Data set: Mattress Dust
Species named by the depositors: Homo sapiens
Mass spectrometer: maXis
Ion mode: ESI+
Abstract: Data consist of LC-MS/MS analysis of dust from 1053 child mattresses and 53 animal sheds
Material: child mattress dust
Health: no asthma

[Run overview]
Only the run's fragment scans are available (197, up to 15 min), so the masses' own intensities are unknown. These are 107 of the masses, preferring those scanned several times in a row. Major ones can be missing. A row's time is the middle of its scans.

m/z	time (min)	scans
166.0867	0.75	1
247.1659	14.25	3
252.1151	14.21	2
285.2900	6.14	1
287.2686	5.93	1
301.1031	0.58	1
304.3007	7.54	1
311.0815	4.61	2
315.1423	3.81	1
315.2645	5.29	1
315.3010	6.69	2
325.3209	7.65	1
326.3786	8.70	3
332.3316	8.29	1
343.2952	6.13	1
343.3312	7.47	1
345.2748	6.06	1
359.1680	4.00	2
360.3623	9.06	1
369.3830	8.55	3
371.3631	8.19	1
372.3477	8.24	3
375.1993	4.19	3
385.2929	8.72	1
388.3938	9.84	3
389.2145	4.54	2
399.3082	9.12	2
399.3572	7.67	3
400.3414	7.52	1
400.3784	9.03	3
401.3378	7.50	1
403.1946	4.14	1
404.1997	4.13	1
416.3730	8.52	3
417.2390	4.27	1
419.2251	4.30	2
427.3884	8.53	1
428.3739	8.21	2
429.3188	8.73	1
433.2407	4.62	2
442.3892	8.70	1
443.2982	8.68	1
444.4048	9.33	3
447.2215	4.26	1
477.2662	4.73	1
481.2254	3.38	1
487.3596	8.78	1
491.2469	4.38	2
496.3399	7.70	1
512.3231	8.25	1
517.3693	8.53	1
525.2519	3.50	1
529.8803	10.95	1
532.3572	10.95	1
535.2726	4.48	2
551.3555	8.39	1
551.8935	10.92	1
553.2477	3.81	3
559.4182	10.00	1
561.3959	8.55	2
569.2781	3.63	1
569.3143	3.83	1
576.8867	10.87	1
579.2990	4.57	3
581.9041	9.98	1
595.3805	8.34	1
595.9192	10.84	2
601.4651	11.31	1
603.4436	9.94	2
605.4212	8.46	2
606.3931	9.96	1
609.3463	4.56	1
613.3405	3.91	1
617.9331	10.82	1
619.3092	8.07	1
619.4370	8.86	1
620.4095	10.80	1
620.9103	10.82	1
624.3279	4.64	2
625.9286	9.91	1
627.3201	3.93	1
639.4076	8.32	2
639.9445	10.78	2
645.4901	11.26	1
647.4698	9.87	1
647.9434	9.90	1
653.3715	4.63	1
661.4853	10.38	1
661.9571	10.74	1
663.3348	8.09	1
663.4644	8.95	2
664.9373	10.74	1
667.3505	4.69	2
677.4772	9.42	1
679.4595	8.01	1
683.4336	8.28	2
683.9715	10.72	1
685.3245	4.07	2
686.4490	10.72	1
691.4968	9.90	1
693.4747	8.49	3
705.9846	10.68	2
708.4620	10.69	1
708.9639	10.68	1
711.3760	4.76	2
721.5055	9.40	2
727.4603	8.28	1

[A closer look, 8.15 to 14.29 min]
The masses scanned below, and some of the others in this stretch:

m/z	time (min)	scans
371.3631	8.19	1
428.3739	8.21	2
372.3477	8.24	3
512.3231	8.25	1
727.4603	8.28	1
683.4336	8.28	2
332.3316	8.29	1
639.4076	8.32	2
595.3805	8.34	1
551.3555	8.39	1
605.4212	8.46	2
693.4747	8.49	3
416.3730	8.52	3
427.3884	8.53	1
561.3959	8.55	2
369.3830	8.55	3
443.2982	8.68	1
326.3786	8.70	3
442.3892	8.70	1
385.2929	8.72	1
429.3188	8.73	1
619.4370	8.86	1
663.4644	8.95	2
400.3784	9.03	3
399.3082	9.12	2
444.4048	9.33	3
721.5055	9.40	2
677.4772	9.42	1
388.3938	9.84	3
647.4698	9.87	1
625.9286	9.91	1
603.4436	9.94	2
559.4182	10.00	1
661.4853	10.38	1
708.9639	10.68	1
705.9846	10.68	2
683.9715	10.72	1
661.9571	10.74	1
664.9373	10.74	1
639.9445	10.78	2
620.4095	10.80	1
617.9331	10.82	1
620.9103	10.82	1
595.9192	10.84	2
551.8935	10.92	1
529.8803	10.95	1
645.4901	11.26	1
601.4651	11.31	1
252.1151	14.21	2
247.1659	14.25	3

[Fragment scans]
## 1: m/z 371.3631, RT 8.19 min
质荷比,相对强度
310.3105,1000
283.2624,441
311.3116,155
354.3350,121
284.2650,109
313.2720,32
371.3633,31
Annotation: Likely formula C22H46N2O2 ([M+H]+, ion C22H47N2O2+). Estimated probability 0.99.
Peak formulas, by exact mass:
- 371.3633: C22H47N2O2+ (precursor)
- 354.3350: C22H44NO2+ (NH3 lost)
- 310.3105: C20H40NO+ (C2H7NO lost)
- 283.2624: C18H35O2+ (C4H12N2 lost)

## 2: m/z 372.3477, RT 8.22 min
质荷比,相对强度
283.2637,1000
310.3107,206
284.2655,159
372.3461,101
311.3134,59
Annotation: Likely formula C22H45NO3 ([M+H]+, ion C22H46NO3+). Estimated probability 0.82.
Ranked candidates for C22H46NO3 [M]+:
- 2-hexadecanoyloxyethyl-(2-hydroxyethyl)-dimethylazanium, CCCCCCCCCCCCCCCC(=O)OCC[N+](C)(C)CCO: 11%
- other: 89%
Peak formulas, by exact mass:
- 372.3461: C22H46NO3+ (precursor)
- 310.3107: C20H40NO+ (C2H6O2 lost)
- 283.2637: C18H35O2+ (C4H11NO lost)

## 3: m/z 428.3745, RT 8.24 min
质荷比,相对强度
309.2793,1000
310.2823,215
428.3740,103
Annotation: [M]+ of C25H50NO4; a weak lead is CCCCCCCCC=CCCCCCCCC(=O)OCC[N+](C)(CCO)CCO or something close to it. Estimated probability 0.59.
Peak formulas, by exact mass:
- 428.3740: C25H50NO4+ (precursor)
- 309.2793: C20H37O2+

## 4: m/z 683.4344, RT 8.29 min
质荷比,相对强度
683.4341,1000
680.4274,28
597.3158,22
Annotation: Ion formula probably C37H63O11+. This scan alone may not settle the call.

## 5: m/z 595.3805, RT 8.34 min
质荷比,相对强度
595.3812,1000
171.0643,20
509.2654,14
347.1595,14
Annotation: The ion is C33H55O9+. This scan alone may not settle the call.

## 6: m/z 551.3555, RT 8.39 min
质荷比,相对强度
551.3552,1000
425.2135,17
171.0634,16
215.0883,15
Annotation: Ion formula probably C31H51O8+. This scan alone may not settle the call. Estimated probability 0.81.
Peak formulas, by exact mass:
- 551.3552: C31H51O8+ (precursor)
- 425.2135: C22H33O8+
- 171.0634: C8H11O4+

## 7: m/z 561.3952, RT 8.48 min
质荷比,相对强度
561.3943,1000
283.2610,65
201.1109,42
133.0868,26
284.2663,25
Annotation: [M+Na]+ of C28H58O9; a weak lead is Octaethylene glycol monododecyl ether, CCCCCCCCCCCCOCCOCCOCCOCCOCCOCCOCCOCCO or something close to it. This ion alone may not settle the call. Estimated probability 0.53.
Peak formulas, by exact mass:
- 561.3943: C28H58NaO9+ (precursor)
- 283.2610: C18H35O2+
- 133.0868: C6H13O3+

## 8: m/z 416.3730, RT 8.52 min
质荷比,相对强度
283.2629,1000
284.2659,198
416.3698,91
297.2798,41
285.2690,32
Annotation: Ion formula probably C24H50NO4+. Estimated probability 0.71.
Peak formulas, by exact mass:
- 416.3698: C24H50NO4+ (precursor)
- 297.2798: C19H37O2+
- 283.2629: C18H35O2+

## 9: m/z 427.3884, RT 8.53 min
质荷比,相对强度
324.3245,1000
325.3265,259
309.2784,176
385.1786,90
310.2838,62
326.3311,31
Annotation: [M+H]+ of C25H50N2O3; a weak lead is carboxymethyl-dimethyl-[3-(octadecanoylamino)propyl]azanium, CCCCCCCCCCCCCCCCCC(=O)NCCC[N+](C)(C)CC(=O)[O-] or something close to it. Estimated probability 0.67.
Peak formulas, by exact mass:
- 324.3245: C21H42NO+
- 309.2784: C20H37O2+

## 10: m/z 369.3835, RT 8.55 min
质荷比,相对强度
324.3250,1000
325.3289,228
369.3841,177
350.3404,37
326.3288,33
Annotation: [M+H]+ of C23H48N2O; probably Stearamidopropyl dimethylamine, CCCCCCCCCCCCCCCCCC(=O)NCCCN(C)C or a near isomer. Estimated probability 0.80. Class: Fatty Acyls.
Peak formulas, by exact mass:
- 369.3841: C23H49N2O+ (precursor)
- 324.3250: C21H42NO+ (C2H7N lost)

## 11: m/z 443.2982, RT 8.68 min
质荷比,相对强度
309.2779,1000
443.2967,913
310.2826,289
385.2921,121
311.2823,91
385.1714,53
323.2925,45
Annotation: Likely formula C22H44O7 ([M+Na]+, ion C22H44NaO7+). This scan alone may not settle the call. Estimated probability 0.71.
Ranked candidates for C22H44O7 [M+Na]+:
- 3,6,9,12,15-Pentaoxaheptacosanoicacid, CCCCCCCCCCCCOCCOCCOCCOCCOCC(=O)O: 33%
- other: 67%

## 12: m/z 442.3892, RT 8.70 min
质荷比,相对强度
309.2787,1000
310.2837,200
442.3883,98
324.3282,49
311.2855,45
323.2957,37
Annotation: Ion formula probably C26H52NO4+. This scan alone may not settle the call. Estimated probability 0.85.
Peak formulas, by exact mass:
- 442.3883: C26H52NO4+ (precursor)
- 324.3282: C21H42NO+
- 309.2787: C20H37O2+

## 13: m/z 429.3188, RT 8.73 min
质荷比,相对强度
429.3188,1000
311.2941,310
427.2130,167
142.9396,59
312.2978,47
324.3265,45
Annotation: The ion is C22H46NaO6+. This ion alone may not settle the call.

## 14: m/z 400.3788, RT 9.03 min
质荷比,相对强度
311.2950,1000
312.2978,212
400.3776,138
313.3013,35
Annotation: [M]+ of C24H50NO3; a weak lead is 2-hydroxyethyl-dimethyl-(2-octadecanoyloxyethyl)azanium, CCCCCCCCCCCCCCCCCC(=O)OCC[N+](C)(C)CCO or something close to it. Estimated probability 0.59.
Peak formulas, by exact mass:
- 400.3776: C24H50NO3+ (precursor)
- 311.2950: C20H39O2+ (C4H11NO lost)

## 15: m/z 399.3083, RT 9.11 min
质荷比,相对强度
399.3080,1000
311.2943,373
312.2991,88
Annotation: [M+Na]+ of C21H44O5; a weak lead is 2-[2-[2-(2-tridecan-7-yloxyethoxy)ethoxy]ethoxy]ethanol, CCCCCCC(CCCCCC)OCCOCCOCCOCCO or something close to it. Estimated probability 0.51. Class: Organooxygen compounds. This ion alone may not settle the call.
Peak formulas, by exact mass:
- 399.3080: C21H44NaO5+ (precursor)
- 311.2943: C20H39O2+

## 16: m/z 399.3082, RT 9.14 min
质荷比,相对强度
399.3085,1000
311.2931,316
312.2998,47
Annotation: [M+Na]+ of C21H44O5; a weak lead is 2-[2-[2-(2-tridecan-7-yloxyethoxy)ethoxy]ethoxy]ethanol, CCCCCCC(CCCCCC)OCCOCCOCCOCCO or something close to it. Estimated probability 0.51. Class: Organooxygen compounds. This ion alone may not settle the call.
Peak formulas, by exact mass:
- 399.3085: C21H44NaO5+ (precursor)
- 311.2931: C20H39O2+

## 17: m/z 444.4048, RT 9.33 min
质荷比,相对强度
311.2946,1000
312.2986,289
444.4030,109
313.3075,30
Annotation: Ion formula probably C26H54NO4+. This scan alone may not settle the call. Estimated probability 0.77.
Peak formulas, by exact mass:
- 444.4030: C26H54NO4+ (precursor)
- 311.2946: C20H39O2+

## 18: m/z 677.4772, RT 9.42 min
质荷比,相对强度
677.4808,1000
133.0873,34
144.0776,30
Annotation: [M+Na]+ of C34H70O11; a weak lead is CCCCCCCCCCCCCCOCCOCCOCCOCCOCCOCCOCCOCCOCCOCCO or something close to it. This ion alone may not settle the call. Estimated probability 0.50.
Peak formulas, by exact mass:
- 677.4808: C34H70NaO11+ (precursor)
- 133.0873: C6H13O3+

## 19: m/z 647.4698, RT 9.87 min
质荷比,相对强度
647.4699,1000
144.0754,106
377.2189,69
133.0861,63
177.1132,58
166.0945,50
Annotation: Ion formula probably C33H68NaO10+. This scan alone may not settle the call.

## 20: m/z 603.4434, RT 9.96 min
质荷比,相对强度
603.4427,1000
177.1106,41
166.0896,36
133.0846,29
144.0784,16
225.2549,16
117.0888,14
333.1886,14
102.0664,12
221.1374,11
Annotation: Likely formula C31H64O9 ([M+Na]+, ion C31H64NaO9+). Estimated probability 0.75.
Ranked candidates for C31H64O9 [M+Na]+:
- CCCCCCCCCCCCCCCOCCOCCOCCOCCOCCOCCOCCOCCO: 28%
- CCCCCCCCCCCCCOCCOCCOCCOCCOCCOCCOCCOCCOCC: 16%
- CCCCCCCCCCCCOCC(C)OCC(C)OCC(C)OCCOCCOCCOCCOCCO: 4%
- other: 52%
Peak formulas, by exact mass:
- 603.4427: C31H64NaO9+ (precursor)
- 333.1886: C14H30NaO7+
- 225.2549: C16H33+

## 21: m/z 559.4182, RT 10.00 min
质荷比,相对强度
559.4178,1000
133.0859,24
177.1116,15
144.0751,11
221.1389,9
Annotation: Ion formula probably C29H60NaO8+. This ion alone may not settle the call. Estimated probability 0.71.

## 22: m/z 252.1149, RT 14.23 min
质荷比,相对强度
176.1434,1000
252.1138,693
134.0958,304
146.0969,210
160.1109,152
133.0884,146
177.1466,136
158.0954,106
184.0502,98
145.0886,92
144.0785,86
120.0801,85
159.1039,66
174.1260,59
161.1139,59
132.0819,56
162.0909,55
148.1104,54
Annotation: Ranked ion formulas (unconfirmed): C14H19ClNO+, score 0.45. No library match.

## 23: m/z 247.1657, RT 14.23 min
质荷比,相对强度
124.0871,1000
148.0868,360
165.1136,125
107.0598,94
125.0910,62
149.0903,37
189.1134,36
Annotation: Ion formula probably C12H19N6+. Estimated probability 0.74.
Peak formulas, by exact mass:
- 165.1136: C8H13N4+ (C4H6N2 lost)
- 148.0868: C8H10N3+ (C4H9N3 lost)
- 124.0871: C6H10N3+
- 107.0598: C6H7N2+

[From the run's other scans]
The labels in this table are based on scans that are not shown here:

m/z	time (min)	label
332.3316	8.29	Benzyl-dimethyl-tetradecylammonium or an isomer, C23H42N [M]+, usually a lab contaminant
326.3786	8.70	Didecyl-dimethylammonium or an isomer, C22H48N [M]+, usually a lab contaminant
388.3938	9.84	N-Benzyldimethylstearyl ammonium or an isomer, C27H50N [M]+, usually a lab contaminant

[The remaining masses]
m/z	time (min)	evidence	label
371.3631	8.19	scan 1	probably C22H46N2O2 [M+H]+
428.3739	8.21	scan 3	tentatively CCCCCCCCC=CCCCCCCCC(=O)OCC[N+](C)(CCO)CCO or an isomer, C25H50NO4 [M]+, usually a lab contaminant
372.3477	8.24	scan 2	probably C22H45NO3 [M+H]+
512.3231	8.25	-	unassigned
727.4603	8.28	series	likely a PEG-type polymer or detergent, in a series 44.026 Da apart in neutral mass
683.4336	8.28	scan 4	tentatively C37H63O11+, in a PEG-type series, so probably a contaminant
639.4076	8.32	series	likely a PEG-type polymer or detergent, in a series 44.026 Da apart in neutral mass
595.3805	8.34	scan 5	probably C33H55O9+, in a PEG-type series, so probably a contaminant
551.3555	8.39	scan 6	tentatively C31H51O8+, in a PEG-type series, so probably a contaminant
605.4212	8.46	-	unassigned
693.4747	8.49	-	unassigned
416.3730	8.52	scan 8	tentatively C24H50NO4+
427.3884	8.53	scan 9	tentatively carboxymethyl-dimethyl-[3-(octadecanoylamino)propyl]azanium or an isomer, C25H50N2O3 [M+H]+, usually a lab contaminant
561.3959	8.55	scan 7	tentatively Octaethylene glycol monododecyl ether or an isomer, C28H58O9 [M+Na]+, usually a lab contaminant
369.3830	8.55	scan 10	likely Stearamidopropyl dimethylamine or an isomer, C23H48N2O [M+H]+, usually a lab contaminant
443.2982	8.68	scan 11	probably C22H44O7 [M+Na]+
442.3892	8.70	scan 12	tentatively C26H52NO4+
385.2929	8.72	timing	probably [M+H-2H2O]+ of the molecule that gives 443.2982 (C22H44O7)
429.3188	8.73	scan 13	probably C22H46NaO6+
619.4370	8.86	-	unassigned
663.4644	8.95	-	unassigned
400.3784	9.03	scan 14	tentatively 2-hydroxyethyl-dimethyl-(2-octadecanoyloxyethyl)azanium or an isomer, C24H50NO3 [M]+, usually a lab contaminant
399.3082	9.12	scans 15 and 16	tentatively 2-[2-[2-(2-tridecan-7-yloxyethoxy)ethoxy]ethoxy]ethanol or an isomer, C21H44O5 [M+Na]+, usually a lab contaminant
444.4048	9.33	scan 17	tentatively C26H54NO4+
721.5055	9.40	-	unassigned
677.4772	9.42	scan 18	tentatively CCCCCCCCCCCCCCOCCOCCOCCOCCOCCOCCOCCOCCOCCOCCO or an isomer, C34H70O11 [M+Na]+, usually a lab contaminant
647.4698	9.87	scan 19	tentatively C33H68NaO10+
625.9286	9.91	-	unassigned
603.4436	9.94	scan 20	probably C31H64O9 [M+Na]+
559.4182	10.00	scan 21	tentatively C29H60NaO8+
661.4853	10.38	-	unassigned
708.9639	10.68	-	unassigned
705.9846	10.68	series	likely a PEG-type polymer or detergent, in a series 44.026 Da apart in neutral mass
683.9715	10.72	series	likely a PEG-type polymer or detergent, in a series 44.026 Da apart in neutral mass
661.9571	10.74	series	likely a PEG-type polymer or detergent, in a series 44.026 Da apart in neutral mass
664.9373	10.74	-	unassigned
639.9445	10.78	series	likely a PEG-type polymer or detergent, in a series 44.026 Da apart in neutral mass
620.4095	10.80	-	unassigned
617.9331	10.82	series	likely a PEG-type polymer or detergent, in a series 44.026 Da apart in neutral mass
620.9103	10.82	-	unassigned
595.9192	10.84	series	likely a PEG-type polymer or detergent, in a series 44.026 Da apart in neutral mass
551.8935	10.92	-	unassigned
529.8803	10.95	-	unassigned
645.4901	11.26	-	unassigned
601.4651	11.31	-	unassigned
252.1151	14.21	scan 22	unassigned
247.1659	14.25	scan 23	tentatively C12H19N6+

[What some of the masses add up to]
- At 8.68 min, 2 masses probably come from one molecule, C22H44O7: 443.2982 [M+Na]+ and 385.2929 [M+H-2H2O]+.